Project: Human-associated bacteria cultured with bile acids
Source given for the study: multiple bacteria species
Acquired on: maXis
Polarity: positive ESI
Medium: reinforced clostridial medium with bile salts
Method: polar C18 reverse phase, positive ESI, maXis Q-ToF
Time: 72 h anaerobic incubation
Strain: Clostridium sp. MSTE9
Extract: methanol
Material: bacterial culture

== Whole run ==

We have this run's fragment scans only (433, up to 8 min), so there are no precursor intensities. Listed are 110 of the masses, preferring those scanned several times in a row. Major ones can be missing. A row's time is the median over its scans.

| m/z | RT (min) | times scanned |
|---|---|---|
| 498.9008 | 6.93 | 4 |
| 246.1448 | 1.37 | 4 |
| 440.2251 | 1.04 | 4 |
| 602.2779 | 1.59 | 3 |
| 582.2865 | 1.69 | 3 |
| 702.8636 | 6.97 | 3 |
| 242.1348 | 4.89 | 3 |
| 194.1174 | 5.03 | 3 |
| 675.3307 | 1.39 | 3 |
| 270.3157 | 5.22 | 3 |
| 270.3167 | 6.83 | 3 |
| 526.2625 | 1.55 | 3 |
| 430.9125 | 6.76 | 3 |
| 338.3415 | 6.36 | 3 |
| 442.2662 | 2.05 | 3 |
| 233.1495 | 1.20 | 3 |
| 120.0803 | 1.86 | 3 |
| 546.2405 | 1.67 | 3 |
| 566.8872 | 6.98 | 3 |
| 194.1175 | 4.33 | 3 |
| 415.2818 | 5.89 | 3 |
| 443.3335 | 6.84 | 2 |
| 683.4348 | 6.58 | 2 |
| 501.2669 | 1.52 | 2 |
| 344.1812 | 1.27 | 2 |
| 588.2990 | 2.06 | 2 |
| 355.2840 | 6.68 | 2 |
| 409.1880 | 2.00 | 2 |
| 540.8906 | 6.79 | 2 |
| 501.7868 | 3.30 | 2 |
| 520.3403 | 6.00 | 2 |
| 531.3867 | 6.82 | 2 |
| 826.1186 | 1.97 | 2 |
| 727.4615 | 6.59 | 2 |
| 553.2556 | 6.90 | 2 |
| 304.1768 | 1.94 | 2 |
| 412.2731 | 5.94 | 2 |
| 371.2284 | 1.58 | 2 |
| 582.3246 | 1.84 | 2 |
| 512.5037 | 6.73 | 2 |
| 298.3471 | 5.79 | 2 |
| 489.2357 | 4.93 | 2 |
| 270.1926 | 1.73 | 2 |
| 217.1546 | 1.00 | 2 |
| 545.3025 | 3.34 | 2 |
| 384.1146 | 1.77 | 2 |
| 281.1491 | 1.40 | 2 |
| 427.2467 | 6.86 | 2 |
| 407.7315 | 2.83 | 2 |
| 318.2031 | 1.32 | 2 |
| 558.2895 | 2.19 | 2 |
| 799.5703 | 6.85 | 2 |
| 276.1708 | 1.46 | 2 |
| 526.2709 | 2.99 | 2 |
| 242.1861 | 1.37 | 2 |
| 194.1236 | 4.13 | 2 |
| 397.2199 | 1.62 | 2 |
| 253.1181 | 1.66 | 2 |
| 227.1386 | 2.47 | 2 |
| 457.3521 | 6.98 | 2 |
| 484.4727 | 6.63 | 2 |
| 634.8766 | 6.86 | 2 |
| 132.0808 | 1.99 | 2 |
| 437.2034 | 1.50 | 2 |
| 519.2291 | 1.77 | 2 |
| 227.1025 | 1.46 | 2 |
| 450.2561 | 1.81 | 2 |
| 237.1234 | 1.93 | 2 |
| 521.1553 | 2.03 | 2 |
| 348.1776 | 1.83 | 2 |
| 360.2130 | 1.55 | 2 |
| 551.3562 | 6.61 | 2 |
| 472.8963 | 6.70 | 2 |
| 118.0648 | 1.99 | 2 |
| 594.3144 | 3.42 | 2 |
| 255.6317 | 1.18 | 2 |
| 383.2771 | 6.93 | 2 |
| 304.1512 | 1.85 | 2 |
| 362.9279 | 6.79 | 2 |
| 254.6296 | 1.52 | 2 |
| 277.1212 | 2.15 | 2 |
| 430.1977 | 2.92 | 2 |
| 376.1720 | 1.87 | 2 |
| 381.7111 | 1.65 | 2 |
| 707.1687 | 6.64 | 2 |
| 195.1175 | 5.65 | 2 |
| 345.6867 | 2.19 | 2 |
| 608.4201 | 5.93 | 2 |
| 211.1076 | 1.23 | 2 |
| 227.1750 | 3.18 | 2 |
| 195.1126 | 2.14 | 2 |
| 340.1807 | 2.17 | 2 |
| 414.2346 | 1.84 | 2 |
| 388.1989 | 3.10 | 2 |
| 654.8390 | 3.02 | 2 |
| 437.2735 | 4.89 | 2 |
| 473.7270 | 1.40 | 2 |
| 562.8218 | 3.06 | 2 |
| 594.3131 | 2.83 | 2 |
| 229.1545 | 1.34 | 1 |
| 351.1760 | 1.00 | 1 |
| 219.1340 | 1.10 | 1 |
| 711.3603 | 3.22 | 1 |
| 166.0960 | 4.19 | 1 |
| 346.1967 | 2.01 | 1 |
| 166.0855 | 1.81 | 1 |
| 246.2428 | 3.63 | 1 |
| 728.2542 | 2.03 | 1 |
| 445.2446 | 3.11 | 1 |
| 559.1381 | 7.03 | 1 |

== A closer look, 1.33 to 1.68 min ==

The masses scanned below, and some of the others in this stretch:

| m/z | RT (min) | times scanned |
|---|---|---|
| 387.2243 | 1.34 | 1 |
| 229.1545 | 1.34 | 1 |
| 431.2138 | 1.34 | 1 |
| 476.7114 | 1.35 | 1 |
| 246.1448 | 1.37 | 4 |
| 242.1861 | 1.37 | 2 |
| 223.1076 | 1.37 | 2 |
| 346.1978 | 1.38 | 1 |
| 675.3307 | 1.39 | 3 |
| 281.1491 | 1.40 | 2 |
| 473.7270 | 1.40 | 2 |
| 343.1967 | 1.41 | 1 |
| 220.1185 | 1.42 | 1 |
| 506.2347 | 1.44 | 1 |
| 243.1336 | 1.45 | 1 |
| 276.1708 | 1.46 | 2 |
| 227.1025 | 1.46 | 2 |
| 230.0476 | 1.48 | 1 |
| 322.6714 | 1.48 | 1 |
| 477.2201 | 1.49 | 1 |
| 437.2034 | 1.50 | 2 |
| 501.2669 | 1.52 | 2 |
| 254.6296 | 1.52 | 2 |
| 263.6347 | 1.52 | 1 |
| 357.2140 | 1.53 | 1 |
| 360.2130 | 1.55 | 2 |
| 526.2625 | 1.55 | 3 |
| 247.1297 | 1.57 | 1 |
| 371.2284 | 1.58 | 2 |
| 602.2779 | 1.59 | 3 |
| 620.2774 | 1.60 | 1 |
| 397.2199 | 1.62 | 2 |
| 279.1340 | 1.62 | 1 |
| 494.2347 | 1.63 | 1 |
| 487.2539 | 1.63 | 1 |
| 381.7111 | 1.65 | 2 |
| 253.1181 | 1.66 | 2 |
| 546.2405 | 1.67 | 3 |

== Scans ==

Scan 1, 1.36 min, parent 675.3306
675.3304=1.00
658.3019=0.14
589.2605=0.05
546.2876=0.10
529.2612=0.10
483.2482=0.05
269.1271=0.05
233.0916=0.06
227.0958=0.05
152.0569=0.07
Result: Ion C27H47N8O12+, likely [M+H]+ of C27H46N8O12; structure open. This scan alone may not settle the call.
Ranked candidates for C27H46N8O12 [M+H]+: 12% CC(C)CC(NC(=O)C(CCC(=O)O)NC(=O)C(N)CCCN=C(N)N)C(=O)NC(CCC(=O)O)C(=O)NC(CCC(=O)O)C(=O)O; 3% CCC(C)C(NC(=O)C(CCC(=O)O)NC(=O)C(N)CCCNC(=N)N)C(=O)NC(CCC(=O)O)C(=O)NC(CCC(=O)O)C(=O)O (in silico); 85% none of these
Peak formulas, by exact mass: 152.0569 C5H6N5O+; 233.0916 C12H13N2O3+; 546.2876 C22H40N7O9+; 658.3019 C27H44N7O12+ loss of NH3; 675.3304 C27H47N8O12+ precursor

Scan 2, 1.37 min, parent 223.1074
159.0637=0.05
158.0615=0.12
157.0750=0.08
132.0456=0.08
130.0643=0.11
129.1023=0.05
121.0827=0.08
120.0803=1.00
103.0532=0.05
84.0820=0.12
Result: Ion C11H15N2O3+, likely [M+H]+ of C11H14N2O3; structure open. Class: Carboxylic acids and derivatives.
Peak formulas, by exact mass: 120.0803 C8H10N+; 130.0643 C9H8N+ loss of C2H7NO3; 157.0750 C10H9N2+

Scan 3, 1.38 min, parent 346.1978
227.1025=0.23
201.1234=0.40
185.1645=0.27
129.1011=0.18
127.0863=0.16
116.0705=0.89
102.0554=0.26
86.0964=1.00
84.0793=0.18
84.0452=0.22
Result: Ion C15H28N3O6+, likely [M+H]+ of C15H27N3O6; structure open.
Peak formulas, by exact mass: 84.0452 C4H6NO+; 86.0964 C5H12N+; 102.0554 C4H8NO2+; 116.0705 C5H10NO2+; 127.0863 C6H11N2O+; 185.1645 C10H21N2O+; 201.1234 C9H17N2O3+; 227.1025 C10H15N2O4+

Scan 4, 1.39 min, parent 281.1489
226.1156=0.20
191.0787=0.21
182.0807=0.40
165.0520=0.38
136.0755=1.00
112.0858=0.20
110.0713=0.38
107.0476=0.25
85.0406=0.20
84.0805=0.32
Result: Best ion formula, uncertain: C14H21N2O4+.

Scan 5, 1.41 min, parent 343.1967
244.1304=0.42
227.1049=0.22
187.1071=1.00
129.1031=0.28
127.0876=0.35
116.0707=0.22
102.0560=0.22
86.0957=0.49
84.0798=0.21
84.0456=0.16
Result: Ion C15H27N4O5+, likely [M+H]+ of C15H26N4O5; structure open. This scan alone may not settle the call.
Peak formulas, by exact mass: 84.0798 C5H10N+; 86.0957 C5H12N+; 116.0707 C5H10NO2+; 129.1031 C6H13N2O+; 187.1071 C8H15N2O3+; 227.1049 C13H13N3O+•

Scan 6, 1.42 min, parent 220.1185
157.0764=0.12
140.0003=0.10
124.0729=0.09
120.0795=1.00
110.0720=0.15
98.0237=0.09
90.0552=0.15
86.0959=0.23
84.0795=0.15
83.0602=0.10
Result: Ion formula C9H18NO5+; adduct and structure open. This scan alone may not settle the call.

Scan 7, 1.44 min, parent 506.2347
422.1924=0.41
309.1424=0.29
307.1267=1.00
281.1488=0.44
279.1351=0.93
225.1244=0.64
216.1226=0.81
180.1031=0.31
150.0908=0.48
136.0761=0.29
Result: Ion C21H36N3O11+, likely [M+H]+ of C21H35N3O11; structure open.
Ranked candidates for C21H35N3O11 [M+H]+: 13% CC(C)C(NCC(=O)C(O)C(O)C(O)CO)C(=O)NC(CCC(=O)O)C(=O)N1CCCC1C(=O)O (in silico); 87% none of these
Peak formulas, by exact mass: 136.0761 C8H10NO+; 150.0908 C9H12NO+; 216.1226 C10H18NO4+; 225.1244 C11H17N2O3+; 279.1351 C14H19N2O4+; 281.1488 C14H21N2O4+; 422.1924 C20H28N3O7+

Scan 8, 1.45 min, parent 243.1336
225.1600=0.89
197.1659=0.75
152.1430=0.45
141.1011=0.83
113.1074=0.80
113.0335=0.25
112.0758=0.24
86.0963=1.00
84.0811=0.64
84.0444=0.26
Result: Ion C11H19N2O4+, likely [M+H]+ of C11H18N2O4; structure open. Class: Carboxylic acids and derivatives.
Peak formulas, by exact mass: 84.0444 C4H6NO+; 84.0811 C5H10N+; 86.0963 C5H12N+; 112.0758 C6H10NO+; 113.0335 C4H5N2O2+; 113.1074 C6H13N2+; 152.1430 C10H18N+ loss of CHNO4

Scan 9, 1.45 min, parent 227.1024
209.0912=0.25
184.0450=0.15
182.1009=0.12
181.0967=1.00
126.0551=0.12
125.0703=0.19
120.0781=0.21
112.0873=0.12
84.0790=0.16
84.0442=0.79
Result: Ion formula C10H15N2O4+; adduct and structure open. Class: Carboxylic acids and derivatives. This scan alone may not settle the call.
Peak formulas, by exact mass: 84.0442 C4H6NO+; 125.0703 C6H9N2O+; 126.0551 C6H8NO2+; 181.0967 C9H13N2O2+ loss of CH2O2; 209.0912 C10H13N2O3+ loss of H2O

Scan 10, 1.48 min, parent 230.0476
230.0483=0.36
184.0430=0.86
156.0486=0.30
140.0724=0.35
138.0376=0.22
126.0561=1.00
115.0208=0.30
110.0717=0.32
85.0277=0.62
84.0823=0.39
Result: Ion C9H12NO4S+, likely [M+H]+ of C9H11NO4S; structure open.

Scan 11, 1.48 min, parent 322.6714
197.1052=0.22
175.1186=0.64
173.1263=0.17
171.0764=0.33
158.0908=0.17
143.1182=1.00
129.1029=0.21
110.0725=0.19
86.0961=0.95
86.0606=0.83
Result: By mass alone: 86.0961 C5H12N+, 86.0606 C4H8NO+. Often a marker: 86.0961 (leucine or isoleucine immonium); isomers are possible. No confident formula. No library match.

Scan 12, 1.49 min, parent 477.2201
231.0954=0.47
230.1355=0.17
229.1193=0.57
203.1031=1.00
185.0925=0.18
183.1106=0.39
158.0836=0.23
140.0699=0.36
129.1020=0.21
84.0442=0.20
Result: Reads as magnesium adduct ion (MgC15H39N3O10S+).

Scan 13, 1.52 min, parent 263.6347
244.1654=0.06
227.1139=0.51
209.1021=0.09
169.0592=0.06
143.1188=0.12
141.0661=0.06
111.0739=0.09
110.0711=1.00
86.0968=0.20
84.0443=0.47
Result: No confident formula. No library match.

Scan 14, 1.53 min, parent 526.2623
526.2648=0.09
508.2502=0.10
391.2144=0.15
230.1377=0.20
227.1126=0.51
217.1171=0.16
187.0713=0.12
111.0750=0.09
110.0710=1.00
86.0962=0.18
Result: Best ion formula, uncertain: C22H36N7O8+.
Peak formulas, by exact mass: 86.0962 C5H12N+; 110.0710 C5H8N3+; 187.0713 C7H11N2O4+; 230.1377 C11H20NO4+; 508.2502 C22H34N7O7+ loss of H2O; 526.2648 C22H36N7O8+ precursor

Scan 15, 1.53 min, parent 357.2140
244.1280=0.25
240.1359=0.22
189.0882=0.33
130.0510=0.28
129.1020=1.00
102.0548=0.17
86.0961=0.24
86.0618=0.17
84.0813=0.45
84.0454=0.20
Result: Tentatively Ile-Pro-Gln, CCC(C)C(N)C(=O)N1CCCC1C(=O)NC(CCC(N)=O)C(=O)O or a related isomer (C16H28N4O5, [M+H]+). This scan alone may not settle the call.
Ranked candidates for C16H28N4O5 [M+H]+: 31% Ile-Pro-Gln, CCC(C)C(N)C(=O)N1CCCC1C(=O)NC(CCC(N)=O)C(=O)O; 16% Leu-Pro-Gln, CC(C)CC(N)C(=O)N1CCCC1C(=O)NC(CCC(N)=O)C(=O)O; 53% none of these
Peak formulas, by exact mass: 84.0813 C5H10N+; 86.0961 C5H12N+; 102.0548 C4H8NO2+; 129.1020 C6H13N2O+; 244.1280 C10H18N3O4+

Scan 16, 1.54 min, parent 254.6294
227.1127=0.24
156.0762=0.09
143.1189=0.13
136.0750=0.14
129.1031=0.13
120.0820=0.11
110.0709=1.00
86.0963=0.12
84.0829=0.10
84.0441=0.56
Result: No confident formula. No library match.

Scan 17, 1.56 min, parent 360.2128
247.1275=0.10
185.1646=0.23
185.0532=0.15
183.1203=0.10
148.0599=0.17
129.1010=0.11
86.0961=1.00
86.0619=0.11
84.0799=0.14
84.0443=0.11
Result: Ion C16H30N3O6+, likely [M+H]+ of C16H29N3O6; structure open.
Ranked candidates for C16H29N3O6 [M+H]+: 14% Ile-Val-Glu, CCC(C)C(N)C(=O)NC(C(=O)NC(CCC(=O)O)C(=O)O)C(C)C; 14% Leu-Val-Glu, CC(C)CC(N)C(=O)NC(C(=O)NC(CCC(=O)O)C(=O)O)C(C)C; 8% Val-Ile-Glu, CCC(C)C(NC(=O)C(N)C(C)C)C(=O)NC(CCC(=O)O)C(=O)O; 4% Leu-Asp-Ile, CCC(C)C(NC(=O)C(CC(=O)O)NC(=O)C(N)CC(C)C)C(=O)O; 3% CCCC(NC(=O)C(N)CC(C)C)C(=O)NC(CCC(=O)O)C(=O)O (in silico); 57% none of these
Peak formulas, by exact mass: 84.0443 C4H6NO+; 84.0799 C5H10N+; 86.0961 C5H12N+; 148.0599 C5H10NO4+; 185.1646 C10H21N2O+; 247.1275 C10H19N2O5+

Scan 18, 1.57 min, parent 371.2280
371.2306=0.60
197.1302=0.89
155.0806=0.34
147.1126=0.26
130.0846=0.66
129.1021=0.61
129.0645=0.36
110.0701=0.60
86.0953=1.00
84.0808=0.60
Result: Best ion formula, uncertain: C17H31N4O5+.

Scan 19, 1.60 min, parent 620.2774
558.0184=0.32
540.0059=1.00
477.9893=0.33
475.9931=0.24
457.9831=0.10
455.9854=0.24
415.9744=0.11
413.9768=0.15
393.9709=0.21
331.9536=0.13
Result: Ion formula C25H42N5O13+; adduct and structure open. This scan alone may not settle the call. Much of the strong signal is not assigned to this ion.

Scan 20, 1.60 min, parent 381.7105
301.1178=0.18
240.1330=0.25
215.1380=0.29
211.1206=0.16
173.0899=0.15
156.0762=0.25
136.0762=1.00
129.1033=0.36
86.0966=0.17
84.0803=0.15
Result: By mass alone: 156.0762 C6H10N3O2+, 136.0762 C8H10NO+, 86.0966 C5H12N+, 84.0803 C5H10N+. Often a marker: 136.0762 (tyrosine immonium), 86.0966 (leucine or isoleucine immonium), 84.0803 (lysine or pipecolate immonium); isomers are possible. No confident formula. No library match.

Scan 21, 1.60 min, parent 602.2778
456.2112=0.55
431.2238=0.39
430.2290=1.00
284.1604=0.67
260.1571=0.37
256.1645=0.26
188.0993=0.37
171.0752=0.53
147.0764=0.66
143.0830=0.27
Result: Ion C24H40N7O11+, likely [M+H]+ of C24H39N7O11; structure open. Class: Carboxylic acids and derivatives. This scan alone may not settle the call.
Peak formulas, by exact mass: 147.0764 C5H11N2O3+; 171.0752 C5H9N5O2+•

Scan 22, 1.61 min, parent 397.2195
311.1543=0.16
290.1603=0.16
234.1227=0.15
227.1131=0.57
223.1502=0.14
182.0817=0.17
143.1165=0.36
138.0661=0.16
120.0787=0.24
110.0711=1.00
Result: Best ion formula, uncertain: C17H29N6O5+.
Peak formulas, by exact mass: 110.0711 C5H8N3+; 138.0661 C6H8N3O+; 182.0817 C9H12NO3+; 223.1502 C6H19N6O3+; 227.1131 C9H15N4O3+; 234.1227 C12H16N3O2+; 290.1603 C14H20N5O2+

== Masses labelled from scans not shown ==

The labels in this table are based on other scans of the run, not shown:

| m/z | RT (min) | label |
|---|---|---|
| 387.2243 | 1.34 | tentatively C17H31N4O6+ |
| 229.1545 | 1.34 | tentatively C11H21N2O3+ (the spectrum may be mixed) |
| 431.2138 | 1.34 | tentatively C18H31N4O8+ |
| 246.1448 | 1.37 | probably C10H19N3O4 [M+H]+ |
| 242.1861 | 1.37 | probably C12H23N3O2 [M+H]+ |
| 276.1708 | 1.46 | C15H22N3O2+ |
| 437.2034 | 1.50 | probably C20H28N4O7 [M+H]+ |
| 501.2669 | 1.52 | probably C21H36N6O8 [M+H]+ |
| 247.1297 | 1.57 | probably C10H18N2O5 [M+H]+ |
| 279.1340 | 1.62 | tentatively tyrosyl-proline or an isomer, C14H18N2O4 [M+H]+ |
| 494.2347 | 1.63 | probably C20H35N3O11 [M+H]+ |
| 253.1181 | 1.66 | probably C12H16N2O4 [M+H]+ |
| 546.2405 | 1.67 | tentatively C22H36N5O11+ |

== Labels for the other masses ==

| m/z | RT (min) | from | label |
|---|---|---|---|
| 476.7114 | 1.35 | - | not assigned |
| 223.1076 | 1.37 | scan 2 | probably C11H14N2O3 [M+H]+ |
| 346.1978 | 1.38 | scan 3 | probably C15H27N3O6 [M+H]+ |
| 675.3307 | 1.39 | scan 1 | probably C27H46N8O12 [M+H]+ |
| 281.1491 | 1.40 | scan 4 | tentatively C14H21N2O4+ |
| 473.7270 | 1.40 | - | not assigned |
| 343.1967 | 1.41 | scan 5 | probably C15H26N4O5 [M+H]+ |
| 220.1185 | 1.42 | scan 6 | probably C9H18NO5+ |
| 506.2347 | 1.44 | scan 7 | probably C21H35N3O11 [M+H]+ |
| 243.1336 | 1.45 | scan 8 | probably C11H18N2O4 [M+H]+ |
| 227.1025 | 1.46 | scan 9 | probably C10H15N2O4+ |
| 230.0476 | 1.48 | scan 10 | probably C9H11NO4S [M+H]+ |
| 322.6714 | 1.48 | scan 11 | not assigned |
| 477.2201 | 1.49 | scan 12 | probably a magnesium adduct ion |
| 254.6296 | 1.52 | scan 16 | not assigned |
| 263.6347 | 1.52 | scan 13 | not assigned |
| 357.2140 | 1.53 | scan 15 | tentatively Ile-Pro-Gln or an isomer, C16H28N4O5 [M+H]+ |
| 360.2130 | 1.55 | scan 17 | probably C16H29N3O6 [M+H]+ |
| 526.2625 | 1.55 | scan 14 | tentatively C22H36N7O8+ |
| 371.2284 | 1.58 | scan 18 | tentatively C17H31N4O5+ |
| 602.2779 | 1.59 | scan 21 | probably C24H39N7O11 [M+H]+ |
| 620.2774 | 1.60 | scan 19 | probably C25H42N5O13+ (the spectrum may be mixed) |
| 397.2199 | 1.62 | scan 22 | tentatively C17H29N6O5+ |
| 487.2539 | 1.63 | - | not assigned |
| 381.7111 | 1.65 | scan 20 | not assigned |